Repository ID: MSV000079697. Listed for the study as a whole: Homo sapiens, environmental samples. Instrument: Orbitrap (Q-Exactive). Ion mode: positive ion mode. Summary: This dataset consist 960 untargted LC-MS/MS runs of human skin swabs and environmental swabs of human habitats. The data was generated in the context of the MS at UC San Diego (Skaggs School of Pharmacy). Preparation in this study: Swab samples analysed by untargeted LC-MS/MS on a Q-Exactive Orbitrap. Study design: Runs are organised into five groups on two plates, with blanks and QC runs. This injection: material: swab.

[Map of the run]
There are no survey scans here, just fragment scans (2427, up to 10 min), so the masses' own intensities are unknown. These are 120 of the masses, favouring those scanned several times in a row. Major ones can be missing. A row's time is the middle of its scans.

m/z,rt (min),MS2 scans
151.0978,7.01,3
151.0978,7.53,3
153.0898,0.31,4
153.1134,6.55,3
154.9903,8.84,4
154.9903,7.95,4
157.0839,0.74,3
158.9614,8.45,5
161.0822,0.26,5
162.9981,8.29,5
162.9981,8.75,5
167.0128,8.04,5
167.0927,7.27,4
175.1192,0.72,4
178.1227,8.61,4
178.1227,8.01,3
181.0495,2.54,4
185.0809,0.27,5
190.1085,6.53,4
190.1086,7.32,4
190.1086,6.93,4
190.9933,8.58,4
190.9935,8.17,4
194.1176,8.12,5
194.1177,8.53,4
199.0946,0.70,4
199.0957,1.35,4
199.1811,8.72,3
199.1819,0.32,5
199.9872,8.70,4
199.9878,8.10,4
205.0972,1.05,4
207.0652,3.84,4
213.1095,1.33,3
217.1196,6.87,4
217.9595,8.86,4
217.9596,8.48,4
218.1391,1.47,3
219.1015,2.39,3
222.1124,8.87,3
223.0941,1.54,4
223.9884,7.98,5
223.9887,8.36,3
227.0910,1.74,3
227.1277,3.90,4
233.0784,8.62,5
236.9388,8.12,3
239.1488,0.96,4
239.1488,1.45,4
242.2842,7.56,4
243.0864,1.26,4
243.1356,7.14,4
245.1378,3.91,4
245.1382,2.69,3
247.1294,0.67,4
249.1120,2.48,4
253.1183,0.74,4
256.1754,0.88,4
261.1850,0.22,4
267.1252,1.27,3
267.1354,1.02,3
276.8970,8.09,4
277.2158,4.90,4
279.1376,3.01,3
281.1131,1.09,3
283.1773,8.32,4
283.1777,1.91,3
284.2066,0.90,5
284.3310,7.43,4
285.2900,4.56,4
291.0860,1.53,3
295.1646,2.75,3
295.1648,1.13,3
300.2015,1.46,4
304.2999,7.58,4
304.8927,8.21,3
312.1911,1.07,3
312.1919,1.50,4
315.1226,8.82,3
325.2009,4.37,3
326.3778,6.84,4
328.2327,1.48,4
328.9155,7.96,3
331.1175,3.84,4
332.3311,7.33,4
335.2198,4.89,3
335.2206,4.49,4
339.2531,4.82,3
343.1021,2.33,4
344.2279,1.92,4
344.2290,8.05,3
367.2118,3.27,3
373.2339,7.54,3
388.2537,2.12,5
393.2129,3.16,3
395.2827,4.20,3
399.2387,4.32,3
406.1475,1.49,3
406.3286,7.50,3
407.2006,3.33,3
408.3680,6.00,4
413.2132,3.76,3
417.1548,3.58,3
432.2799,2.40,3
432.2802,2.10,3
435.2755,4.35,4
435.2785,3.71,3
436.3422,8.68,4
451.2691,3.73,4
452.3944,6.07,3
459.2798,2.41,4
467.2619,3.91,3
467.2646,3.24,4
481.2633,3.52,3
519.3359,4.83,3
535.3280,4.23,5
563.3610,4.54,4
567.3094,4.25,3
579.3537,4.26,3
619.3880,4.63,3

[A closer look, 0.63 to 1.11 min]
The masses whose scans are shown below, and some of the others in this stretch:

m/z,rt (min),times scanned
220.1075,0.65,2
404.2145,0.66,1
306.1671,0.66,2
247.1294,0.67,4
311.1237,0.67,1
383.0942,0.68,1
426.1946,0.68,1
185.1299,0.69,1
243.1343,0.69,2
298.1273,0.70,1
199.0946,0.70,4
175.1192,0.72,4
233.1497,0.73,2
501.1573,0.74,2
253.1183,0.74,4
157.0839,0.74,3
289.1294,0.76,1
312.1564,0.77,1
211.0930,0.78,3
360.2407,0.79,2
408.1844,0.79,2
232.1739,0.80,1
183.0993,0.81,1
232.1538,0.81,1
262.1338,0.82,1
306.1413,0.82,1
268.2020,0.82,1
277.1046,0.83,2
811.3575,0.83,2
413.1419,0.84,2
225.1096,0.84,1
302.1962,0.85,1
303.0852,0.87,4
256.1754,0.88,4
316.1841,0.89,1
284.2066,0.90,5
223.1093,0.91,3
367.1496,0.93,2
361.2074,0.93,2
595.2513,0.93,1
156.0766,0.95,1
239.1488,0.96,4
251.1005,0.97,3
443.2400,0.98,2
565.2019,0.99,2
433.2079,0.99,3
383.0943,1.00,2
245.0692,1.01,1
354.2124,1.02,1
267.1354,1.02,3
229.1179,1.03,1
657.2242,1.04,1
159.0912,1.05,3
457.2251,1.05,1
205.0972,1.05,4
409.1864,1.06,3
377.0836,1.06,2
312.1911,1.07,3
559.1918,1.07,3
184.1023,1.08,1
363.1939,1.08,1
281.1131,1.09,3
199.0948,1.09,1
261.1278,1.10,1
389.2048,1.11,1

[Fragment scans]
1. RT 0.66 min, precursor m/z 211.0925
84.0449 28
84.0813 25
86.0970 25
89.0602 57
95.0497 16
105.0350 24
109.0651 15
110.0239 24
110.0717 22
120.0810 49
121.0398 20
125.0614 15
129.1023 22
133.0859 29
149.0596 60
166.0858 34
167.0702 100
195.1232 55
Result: Small ions: 95.0497 C6H7O+, 86.0970 C5H12N+, 84.0813 C5H10N+, 84.0449 C4H6NO+. Possible markers: 86.0970 (leucine or isoleucine immonium), 84.0813 (lysine or pipecolate immonium), 84.0449 (glutamate or glutamine fragment).

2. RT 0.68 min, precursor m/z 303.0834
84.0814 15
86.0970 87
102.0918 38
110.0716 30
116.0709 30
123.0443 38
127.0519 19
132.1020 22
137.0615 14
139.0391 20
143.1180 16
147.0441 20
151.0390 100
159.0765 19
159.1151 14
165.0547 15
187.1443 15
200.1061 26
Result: Neutral losses: C6H8O6 to 127.0519. Small ions: 159.0765 C6H11N2O3+, 116.0709 C5H10NO2+, 102.0918 C5H12NO+, 86.0970 C5H12N+, 84.0814 C5H10N+. Possible markers: 86.0970 (leucine or isoleucine immonium). Ranked ion formulas (unconfirmed): C11H15N2O8+ 0.17.

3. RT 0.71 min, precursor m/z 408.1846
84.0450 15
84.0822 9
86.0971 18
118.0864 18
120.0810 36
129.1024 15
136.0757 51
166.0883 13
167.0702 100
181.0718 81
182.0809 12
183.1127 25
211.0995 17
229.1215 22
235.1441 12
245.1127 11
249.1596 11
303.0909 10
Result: Best ion formula, uncertain: C17H30NO10+. A better scan would help confirm this.
Peak assignments:
  229.1215 = C15H17O2+
  211.0995 = C14H13NO+•
  182.0809 = C9H12NO3+
  181.0718 = C6H13O6+
  167.0702 = C9H11O3+

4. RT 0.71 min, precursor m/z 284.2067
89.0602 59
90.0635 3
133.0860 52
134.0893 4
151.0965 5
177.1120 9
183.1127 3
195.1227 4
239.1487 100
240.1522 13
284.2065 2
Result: Tentatively 3,6,9,12,15-Pentaoxaheptadecan-1-ol, CCOCCOCCOCCOCCOCCO (C12H26O6, [M+NH4]+). Likely class: Organooxygen compounds.
Peak assignments:
  284.2065 = precursor
  239.1487 = C10H23O6+ (C2H7N lost)
  195.1227 = C8H19O5+ (C4H11NO lost)
  151.0965 = C6H15O4+
  133.0860 = C6H13O3+
  89.0602 = C4H9O2+
Structure candidates for C12H26O6 [M+NH4]+, most likely first:
  3,6,9,12,15-Pentaoxaheptadecan-1-ol, CCOCCOCCOCCOCCOCCO (55%)
  not listed (45%)

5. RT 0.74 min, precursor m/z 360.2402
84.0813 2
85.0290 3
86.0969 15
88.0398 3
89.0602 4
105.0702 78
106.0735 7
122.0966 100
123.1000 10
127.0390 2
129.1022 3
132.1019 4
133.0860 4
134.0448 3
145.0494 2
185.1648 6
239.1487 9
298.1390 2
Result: Best ion formula, uncertain: C18H34NO6+.
Peak assignments:
  239.1487 = C10H23O6+
  133.0860 = C6H13O3+
  105.0702 = C8H9+
  89.0602 = C4H9O2+

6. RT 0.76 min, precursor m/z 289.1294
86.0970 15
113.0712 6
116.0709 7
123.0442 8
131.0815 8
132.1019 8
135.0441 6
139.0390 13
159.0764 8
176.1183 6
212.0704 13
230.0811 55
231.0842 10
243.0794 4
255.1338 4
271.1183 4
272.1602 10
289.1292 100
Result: The ion is C14H17N4O3+.
Peak assignments:
  289.1292 = precursor
  271.1183 = C14H15N4O2+ (H2O lost)
  230.0811 = C13H12NO3+ (CH5N3 lost)
  212.0704 = C13H10NO2+ (CH7N3O lost)
  176.1183 = C10H14N3+
  159.0764 = C6H11N2O3+
  139.0390 = C7H7O3+
  135.0441 = C8H7O2+
  131.0815 = C5H11N2O2+
  123.0442 = C7H7O2+
  116.0709 = C5H10NO2+
  113.0712 = C5H9N2O+
  86.0970 = C5H12N+

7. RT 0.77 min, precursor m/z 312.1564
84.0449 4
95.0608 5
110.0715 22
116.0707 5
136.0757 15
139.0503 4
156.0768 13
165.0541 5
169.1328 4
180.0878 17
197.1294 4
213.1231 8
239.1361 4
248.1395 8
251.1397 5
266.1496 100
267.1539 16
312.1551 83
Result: Ion C14H22N3O5+, likely [M+H]+ of C14H21N3O5; structure open. Likely class: Carboxylic acids and derivatives.
Peak assignments:
  312.1551 = precursor
  266.1496 = C13H20N3O3+ (CH2O2 lost)
  251.1397 = C13H19N2O3+ (CH3NO2 lost)
  248.1395 = C13H18N3O2+ (CH2O2 + H2O lost)
  213.1231 = C10H17N2O3+ (C4H5NO2 lost)
  197.1294 = C10H17N2O2+
  180.0878 = C6H14NO5+
  169.1328 = C9H17N2O+
  165.0541 = C9H9O3+
  156.0768 = C6H10N3O2+
  139.0503 = C6H7N2O2+
  136.0757 = C8H10NO+
  116.0707 = C5H10NO2+
  110.0715 = C5H8N3+
  95.0608 = C5H7N2+
  84.0449 = C4H6NO+
Structure candidates for C14H21N3O5 [M+H]+, most likely first:
  O=C(O)CCCCCCC(=O)NC(Cc1cnc[nH]1)C(=O)O (in silico) (16%)
  not listed (84%)

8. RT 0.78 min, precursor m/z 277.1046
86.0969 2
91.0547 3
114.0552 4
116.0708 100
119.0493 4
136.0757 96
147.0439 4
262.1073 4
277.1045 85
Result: Best ion formula, uncertain: C10H22KO6+. This ion alone may not settle the call. Much of the strong signal is not assigned to this ion.

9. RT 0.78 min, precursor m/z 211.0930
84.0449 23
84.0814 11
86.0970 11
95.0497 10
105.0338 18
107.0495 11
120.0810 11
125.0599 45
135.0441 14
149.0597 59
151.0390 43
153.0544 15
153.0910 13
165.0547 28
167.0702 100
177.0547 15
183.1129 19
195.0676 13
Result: No confident match or formula.

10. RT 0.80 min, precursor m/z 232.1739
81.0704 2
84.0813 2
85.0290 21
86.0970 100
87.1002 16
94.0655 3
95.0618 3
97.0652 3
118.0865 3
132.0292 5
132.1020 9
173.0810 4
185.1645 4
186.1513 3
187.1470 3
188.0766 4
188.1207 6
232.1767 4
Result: Ion C11H23N2O3+, likely [M+H]+ of C11H22N2O3; structure open. Likely class: Carboxylic acids and derivatives. The selected precursor is its M+1 isotope peak.

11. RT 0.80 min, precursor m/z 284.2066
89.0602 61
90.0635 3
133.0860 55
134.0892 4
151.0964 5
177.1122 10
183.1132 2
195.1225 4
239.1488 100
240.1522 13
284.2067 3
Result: Tentatively 3,6,9,12,15-Pentaoxaheptadecan-1-ol, CCOCCOCCOCCOCCOCCO (C12H26O6, [M+NH4]+). Likely class: Organooxygen compounds.
Peak assignments:
  284.2067 = precursor
  239.1488 = C10H23O6+ (C2H7N lost)
  195.1225 = C8H19O5+ (C4H11NO lost)
  151.0964 = C6H15O4+
  133.0860 = C6H13O3+
  89.0602 = C4H9O2+
Structure candidates for C12H26O6 [M+NH4]+, most likely first:
  3,6,9,12,15-Pentaoxaheptadecan-1-ol, CCOCCOCCOCCOCCOCCO (55%)
  not listed (45%)

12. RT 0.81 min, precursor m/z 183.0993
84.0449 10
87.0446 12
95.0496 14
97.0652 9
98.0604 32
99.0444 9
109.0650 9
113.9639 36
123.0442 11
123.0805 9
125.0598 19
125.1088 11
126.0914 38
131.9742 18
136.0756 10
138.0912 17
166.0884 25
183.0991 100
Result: The ion is C6H11N6O+.

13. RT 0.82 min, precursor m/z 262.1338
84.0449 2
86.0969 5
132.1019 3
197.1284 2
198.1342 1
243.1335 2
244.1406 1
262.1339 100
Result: Small ions: 86.0969 C5H12N+, 84.0449 C4H6NO+. Possible markers: 86.0969 (leucine or isoleucine immonium), 84.0449 (glutamate or glutamine fragment).

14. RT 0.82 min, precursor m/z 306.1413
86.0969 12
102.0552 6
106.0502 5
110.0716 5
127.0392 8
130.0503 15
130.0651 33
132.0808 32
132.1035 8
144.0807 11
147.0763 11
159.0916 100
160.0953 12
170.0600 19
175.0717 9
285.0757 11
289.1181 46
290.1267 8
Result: Small ions: 147.0763 C5H11N2O3+, 132.0808 C9H10N+, 130.0503 C5H8NO3+, 102.0552 C4H8NO2+, 86.0969 C5H12N+.

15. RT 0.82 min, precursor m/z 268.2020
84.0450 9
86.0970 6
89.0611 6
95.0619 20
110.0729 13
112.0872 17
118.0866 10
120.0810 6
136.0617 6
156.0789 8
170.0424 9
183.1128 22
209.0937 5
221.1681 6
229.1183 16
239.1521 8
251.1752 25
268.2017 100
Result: Ion C14H26N3O2+, likely [M+H]+ of C14H25N3O2; structure open.

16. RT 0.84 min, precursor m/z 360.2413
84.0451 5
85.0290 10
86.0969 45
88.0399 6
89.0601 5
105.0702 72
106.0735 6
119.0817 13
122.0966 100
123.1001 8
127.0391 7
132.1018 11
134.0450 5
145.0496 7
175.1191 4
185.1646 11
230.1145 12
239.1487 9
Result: Small ions: 122.0966 C8H12N+, 119.0817 C4H11N2O2+, 105.0702 C8H9+, 88.0399 C3H6NO2+, 86.0969 C5H12N+, 85.0290 C4H5O2+, 84.0451 C4H6NO+. Possible markers: 86.0969 (leucine or isoleucine immonium).

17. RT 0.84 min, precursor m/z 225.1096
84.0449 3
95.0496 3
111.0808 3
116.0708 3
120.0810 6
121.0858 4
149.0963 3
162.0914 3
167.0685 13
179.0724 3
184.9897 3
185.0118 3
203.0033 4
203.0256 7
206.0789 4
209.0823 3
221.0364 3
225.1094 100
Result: Small ions: 121.0858 C5H13O3+, 120.0810 C8H10N+, 116.0708 C5H10NO2+, 111.0808 C7H11O+. Possible markers: 120.0810 (phenylalanine immonium).

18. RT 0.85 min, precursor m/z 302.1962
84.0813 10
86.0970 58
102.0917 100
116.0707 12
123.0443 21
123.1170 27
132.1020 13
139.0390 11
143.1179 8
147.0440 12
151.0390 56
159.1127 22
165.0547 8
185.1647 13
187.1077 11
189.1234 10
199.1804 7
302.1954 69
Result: Tentatively CC1(C)CC(OC(=O)CCC(=O)O)CC(C)(C)N1CCO (C15H27NO5, [M+H]+). A better scan would help confirm this.
Peak assignments:
  302.1954 = precursor
  165.0547 = C9H9O3+
  151.0390 = C8H7O3+
  147.0440 = C9H7O2+
  139.0390 = C7H7O3+
  132.1020 = C6H14NO2+
  123.1170 = C9H15+
  123.0443 = C7H7O2+
  116.0707 = C5H10NO2+
  102.0917 = C5H12NO+
  86.0970 = C5H12N+
  84.0813 = C5H10N+
Structure candidates for C15H27NO5 [M+H]+, most likely first:
  CC1(C)CC(OC(=O)CCC(=O)O)CC(C)(C)N1CCO (66%)
  not listed (34%)

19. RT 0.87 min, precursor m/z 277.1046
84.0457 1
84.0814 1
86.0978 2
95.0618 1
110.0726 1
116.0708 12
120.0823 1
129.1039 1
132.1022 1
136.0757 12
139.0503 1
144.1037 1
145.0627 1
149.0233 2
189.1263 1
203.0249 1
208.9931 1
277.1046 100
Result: Small ions: 139.0503 C6H7N2O2+, 132.1022 C6H14NO2+, 116.0708 C5H10NO2+, 84.0814 C5H10N+.

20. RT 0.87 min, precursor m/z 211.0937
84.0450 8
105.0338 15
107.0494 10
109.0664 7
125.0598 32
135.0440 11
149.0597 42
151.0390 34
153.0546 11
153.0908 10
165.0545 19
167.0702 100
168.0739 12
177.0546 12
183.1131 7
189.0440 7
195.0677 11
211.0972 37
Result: Best ion formula, uncertain: C9H16NaO4+. A better scan would help confirm this.

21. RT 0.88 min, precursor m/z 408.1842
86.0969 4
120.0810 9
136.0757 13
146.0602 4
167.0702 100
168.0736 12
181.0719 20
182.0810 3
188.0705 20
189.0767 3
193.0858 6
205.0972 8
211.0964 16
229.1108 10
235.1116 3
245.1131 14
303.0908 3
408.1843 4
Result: The ion is C17H30NO10+. A better scan would help confirm this.
Peak assignments:
  408.1843 = precursor
  211.0964 = C11H15O4+
  193.0858 = C11H13O3+
  188.0705 = C11H10NO2+
  181.0719 = C6H13O6+
  167.0702 = C9H11O3+

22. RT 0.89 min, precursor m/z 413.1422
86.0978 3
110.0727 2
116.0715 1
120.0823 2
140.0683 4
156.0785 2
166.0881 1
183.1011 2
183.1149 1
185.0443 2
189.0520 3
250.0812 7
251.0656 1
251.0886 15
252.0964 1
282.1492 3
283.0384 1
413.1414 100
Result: Neutral losses: C6H10O5 to 251.0886. Small ions: 116.0715 C5H10NO2+.

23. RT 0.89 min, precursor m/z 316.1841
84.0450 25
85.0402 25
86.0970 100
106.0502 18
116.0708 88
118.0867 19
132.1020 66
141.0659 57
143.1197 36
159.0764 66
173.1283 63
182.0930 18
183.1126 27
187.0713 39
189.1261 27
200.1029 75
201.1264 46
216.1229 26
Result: Small ions: 118.0867 C5H12NO2+, 116.0708 C5H10NO2+, 106.0502 C3H8NO3+, 86.0970 C5H12N+, 85.0402 C3H5N2O+, 84.0450 C4H6NO+. Possible markers: 86.0970 (leucine or isoleucine immonium), 84.0450 (glutamate or glutamine fragment).

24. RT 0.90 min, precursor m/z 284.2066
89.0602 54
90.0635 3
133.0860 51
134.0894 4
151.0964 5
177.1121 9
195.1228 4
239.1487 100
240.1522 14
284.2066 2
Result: Tentatively 3,6,9,12,15-Pentaoxaheptadecan-1-ol, CCOCCOCCOCCOCCOCCO (C12H26O6, [M+NH4]+). Likely class: Organooxygen compounds.
Peak assignments:
  284.2066 = precursor
  239.1487 = C10H23O6+ (C2H7N lost)
  151.0964 = C6H15O4+
  133.0860 = C6H13O3+
  89.0602 = C4H9O2+
Structure candidates for C12H26O6 [M+NH4]+, most likely first:
  3,6,9,12,15-Pentaoxaheptadecan-1-ol, CCOCCOCCOCCOCCOCCO (55%)
  not listed (45%)

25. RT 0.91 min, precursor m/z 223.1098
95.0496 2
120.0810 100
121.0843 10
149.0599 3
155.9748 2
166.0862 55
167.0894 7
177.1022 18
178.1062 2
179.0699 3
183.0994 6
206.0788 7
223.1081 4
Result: Tentatively Glycyl-phenylalanine, NCC(=O)NC(Cc1ccccc1)C(=O)O or a related isomer (C11H14N2O3, [M+H]+).
Peak assignments:
  223.1081 = precursor
  177.1022 = C10H13N2O+ (CH2O2 lost)
  166.0862 = C9H12NO2+ (C2H3NO lost)
  120.0810 = C8H10N+
Structure candidates for C11H14N2O3 [M+H]+, most likely first:
  Glycyl-phenylalanine, NCC(=O)NC(Cc1ccccc1)C(=O)O (11%)
  not listed (89%)

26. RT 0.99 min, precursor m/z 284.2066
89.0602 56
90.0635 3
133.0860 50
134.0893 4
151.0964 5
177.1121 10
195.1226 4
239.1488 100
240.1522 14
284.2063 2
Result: Tentatively 3,6,9,12,15-Pentaoxaheptadecan-1-ol, CCOCCOCCOCCOCCOCCO (C12H26O6, [M+NH4]+). Likely class: Organooxygen compounds.
Peak assignments:
  284.2063 = precursor
  239.1488 = C10H23O6+ (C2H7N lost)
  151.0964 = C6H15O4+
  133.0860 = C6H13O3+
  89.0602 = C4H9O2+
Structure candidates for C12H26O6 [M+NH4]+, most likely first:
  3,6,9,12,15-Pentaoxaheptadecan-1-ol, CCOCCOCCOCCOCCOCCO (55%)
  not listed (45%)

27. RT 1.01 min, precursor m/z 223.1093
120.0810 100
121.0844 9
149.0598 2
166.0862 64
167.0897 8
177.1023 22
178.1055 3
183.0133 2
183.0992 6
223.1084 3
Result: Tentatively Glycyl-phenylalanine, NCC(=O)NC(Cc1ccccc1)C(=O)O or a related isomer (C11H14N2O3, [M+H]+).
Peak assignments:
  223.1084 = precursor
  177.1023 = C10H13N2O+ (CH2O2 lost)
  166.0862 = C9H12NO2+ (C2H3NO lost)
  120.0810 = C8H10N+
Structure candidates for C11H14N2O3 [M+H]+, most likely first:
  Glycyl-phenylalanine, NCC(=O)NC(Cc1ccccc1)C(=O)O (11%)
  not listed (89%)

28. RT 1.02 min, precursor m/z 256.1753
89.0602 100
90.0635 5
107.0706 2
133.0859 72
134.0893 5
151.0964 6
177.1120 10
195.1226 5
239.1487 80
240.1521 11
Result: Best structure, with high confidence: pentaethylene glycol, OCCOCCOCCOCCOCCO (C10H22O6, [M+NH4]+). Likely class: Organooxygen compounds.
Peak assignments:
  239.1487 = C10H23O6+ (NH3 lost)
  195.1226 = C8H19O5+ (*OCCOCCOCCOCCO)
  177.1120 = C8H17O4+ (*CCOCCOCCOCCO)
  151.0964 = C6H15O4+ (*OCCOCCOCCO)
  133.0859 = C6H13O3+ (*CCOCCOCCO)
  89.0602 = C4H9O2+ (*CCOCCO)
Structure candidates for C10H22O6 [M+NH4]+, most likely first:
  pentaethylene glycol, OCCOCCOCCOCCOCCO (91%)
  not listed (9%)

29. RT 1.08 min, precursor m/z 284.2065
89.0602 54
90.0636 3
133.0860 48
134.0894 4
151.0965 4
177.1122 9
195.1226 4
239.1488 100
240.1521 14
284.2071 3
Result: Tentatively 3,6,9,12,15-Pentaoxaheptadecan-1-ol, CCOCCOCCOCCOCCOCCO (C12H26O6, [M+NH4]+). Likely class: Organooxygen compounds.
Peak assignments:
  284.2071 = precursor
  239.1488 = C10H23O6+ (C2H7N lost)
  151.0965 = C6H15O4+
  133.0860 = C6H13O3+
  89.0602 = C4H9O2+
Structure candidates for C12H26O6 [M+NH4]+, most likely first:
  3,6,9,12,15-Pentaoxaheptadecan-1-ol, CCOCCOCCOCCOCCOCCO (55%)
  not listed (45%)

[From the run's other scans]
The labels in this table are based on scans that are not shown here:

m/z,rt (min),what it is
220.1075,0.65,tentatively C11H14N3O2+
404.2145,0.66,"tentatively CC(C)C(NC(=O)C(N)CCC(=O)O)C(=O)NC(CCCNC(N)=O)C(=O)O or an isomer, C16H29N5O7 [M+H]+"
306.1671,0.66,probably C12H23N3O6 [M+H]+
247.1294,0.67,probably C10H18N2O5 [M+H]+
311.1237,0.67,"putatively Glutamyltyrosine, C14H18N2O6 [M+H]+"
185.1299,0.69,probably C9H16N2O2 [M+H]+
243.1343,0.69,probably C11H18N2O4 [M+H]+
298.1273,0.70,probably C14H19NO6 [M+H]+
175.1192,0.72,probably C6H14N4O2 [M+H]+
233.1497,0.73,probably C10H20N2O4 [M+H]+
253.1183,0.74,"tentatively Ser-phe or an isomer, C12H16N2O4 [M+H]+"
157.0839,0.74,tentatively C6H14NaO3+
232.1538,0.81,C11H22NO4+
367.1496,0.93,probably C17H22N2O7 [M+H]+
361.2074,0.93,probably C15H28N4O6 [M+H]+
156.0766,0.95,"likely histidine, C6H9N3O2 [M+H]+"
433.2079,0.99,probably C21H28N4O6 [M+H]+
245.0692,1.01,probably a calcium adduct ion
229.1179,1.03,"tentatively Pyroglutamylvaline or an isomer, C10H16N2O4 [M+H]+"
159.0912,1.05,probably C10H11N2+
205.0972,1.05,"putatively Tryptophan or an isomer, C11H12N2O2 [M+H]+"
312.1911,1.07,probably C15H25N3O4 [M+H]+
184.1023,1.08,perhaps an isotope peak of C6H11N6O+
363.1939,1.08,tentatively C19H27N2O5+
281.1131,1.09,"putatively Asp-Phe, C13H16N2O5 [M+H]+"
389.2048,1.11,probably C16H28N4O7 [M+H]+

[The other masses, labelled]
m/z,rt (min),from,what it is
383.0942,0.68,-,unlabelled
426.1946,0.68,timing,probably [M+Na]+ of the molecule that gives 404.2145 (C16H29N5O7)
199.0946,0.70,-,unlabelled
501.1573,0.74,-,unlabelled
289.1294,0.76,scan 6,C14H17N4O3+
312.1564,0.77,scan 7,probably C14H21N3O5 [M+H]+
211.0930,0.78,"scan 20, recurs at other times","tentatively C9H16NaO4+ (perhaps background, or a peak's tail)"
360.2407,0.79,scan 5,tentatively C18H34NO6+
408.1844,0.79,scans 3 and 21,tentatively C17H30NO10+
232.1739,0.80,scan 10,perhaps an isotope peak of C11H23N2O3+
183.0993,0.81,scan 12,probably C6H11N6O+
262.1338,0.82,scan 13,unlabelled
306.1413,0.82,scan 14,unlabelled
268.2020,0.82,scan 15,probably C14H25N3O2 [M+H]+
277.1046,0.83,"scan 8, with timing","probably [M+K]+ of the molecule that gives 256.1754 (pentaethylene glycol), usually a lab contaminant"
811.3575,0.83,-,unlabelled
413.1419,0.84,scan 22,unlabelled
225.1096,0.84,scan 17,unlabelled
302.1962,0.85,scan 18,"tentatively CC1(C)CC(OC(=O)CCC(=O)O)CC(C)(C)N1CCO, C15H27NO5 [M+H]+, usually a lab contaminant"
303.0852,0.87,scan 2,unlabelled
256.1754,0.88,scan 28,"pentaethylene glycol, C10H22O6 [M+NH4]+, usually a lab contaminant"
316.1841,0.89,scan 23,unlabelled
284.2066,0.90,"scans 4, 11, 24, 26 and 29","tentatively 3,6,9,12,15-Pentaoxaheptadecan-1-ol, C12H26O6 [M+NH4]+, usually a lab contaminant"
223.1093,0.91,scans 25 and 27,"tentatively Glycyl-phenylalanine or an isomer, C11H14N2O3 [M+H]+"
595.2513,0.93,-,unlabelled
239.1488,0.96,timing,"probably [M+H]+ of the molecule that gives 256.1754 (pentaethylene glycol), usually a lab contaminant"
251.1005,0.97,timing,probably [M+Na]+ of the molecule that gives 229.1179 (tentatively Pyroglutamylvaline or an isomer)
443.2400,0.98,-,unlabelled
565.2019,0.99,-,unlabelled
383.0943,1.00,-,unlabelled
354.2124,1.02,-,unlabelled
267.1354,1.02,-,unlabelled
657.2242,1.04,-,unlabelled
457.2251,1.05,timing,probably [2M+H]+ of the molecule that gives 229.1179 (tentatively Pyroglutamylvaline or an isomer)
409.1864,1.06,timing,probably [2M+H]+ of the molecule that gives 205.0972 (putatively Tryptophan or an isomer)
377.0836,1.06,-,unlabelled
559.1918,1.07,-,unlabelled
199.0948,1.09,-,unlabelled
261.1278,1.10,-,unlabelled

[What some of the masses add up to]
- At 0.66 min, 2 masses probably come from one molecule, tentatively CC(C)C(NC(=O)C(N)CCC(=O)O)C(=O)NC(CCCNC(N)=O)C(=O)O or an isomer (C16H29N5O7): 404.2145 [M+H]+ and 426.1946 [M+Na]+.
- At 0.88 min, 3 masses probably come from one molecule, pentaethylene glycol (C10H22O6), usually a lab contaminant: 256.1754 [M+NH4]+, 239.1488 [M+H]+ and 277.1046 [M+K]+.
- At 1.03 min, 3 masses probably come from one molecule, tentatively Pyroglutamylvaline or an isomer (C10H16N2O4): 229.1179 [M+H]+, 251.1005 [M+Na]+ and 457.2251 [2M+H]+.
- At 1.05 min, 2 masses probably come from one molecule, putatively Tryptophan or an isomer (C11H12N2O2): 205.0972 [M+H]+ and 409.1864 [2M+H]+.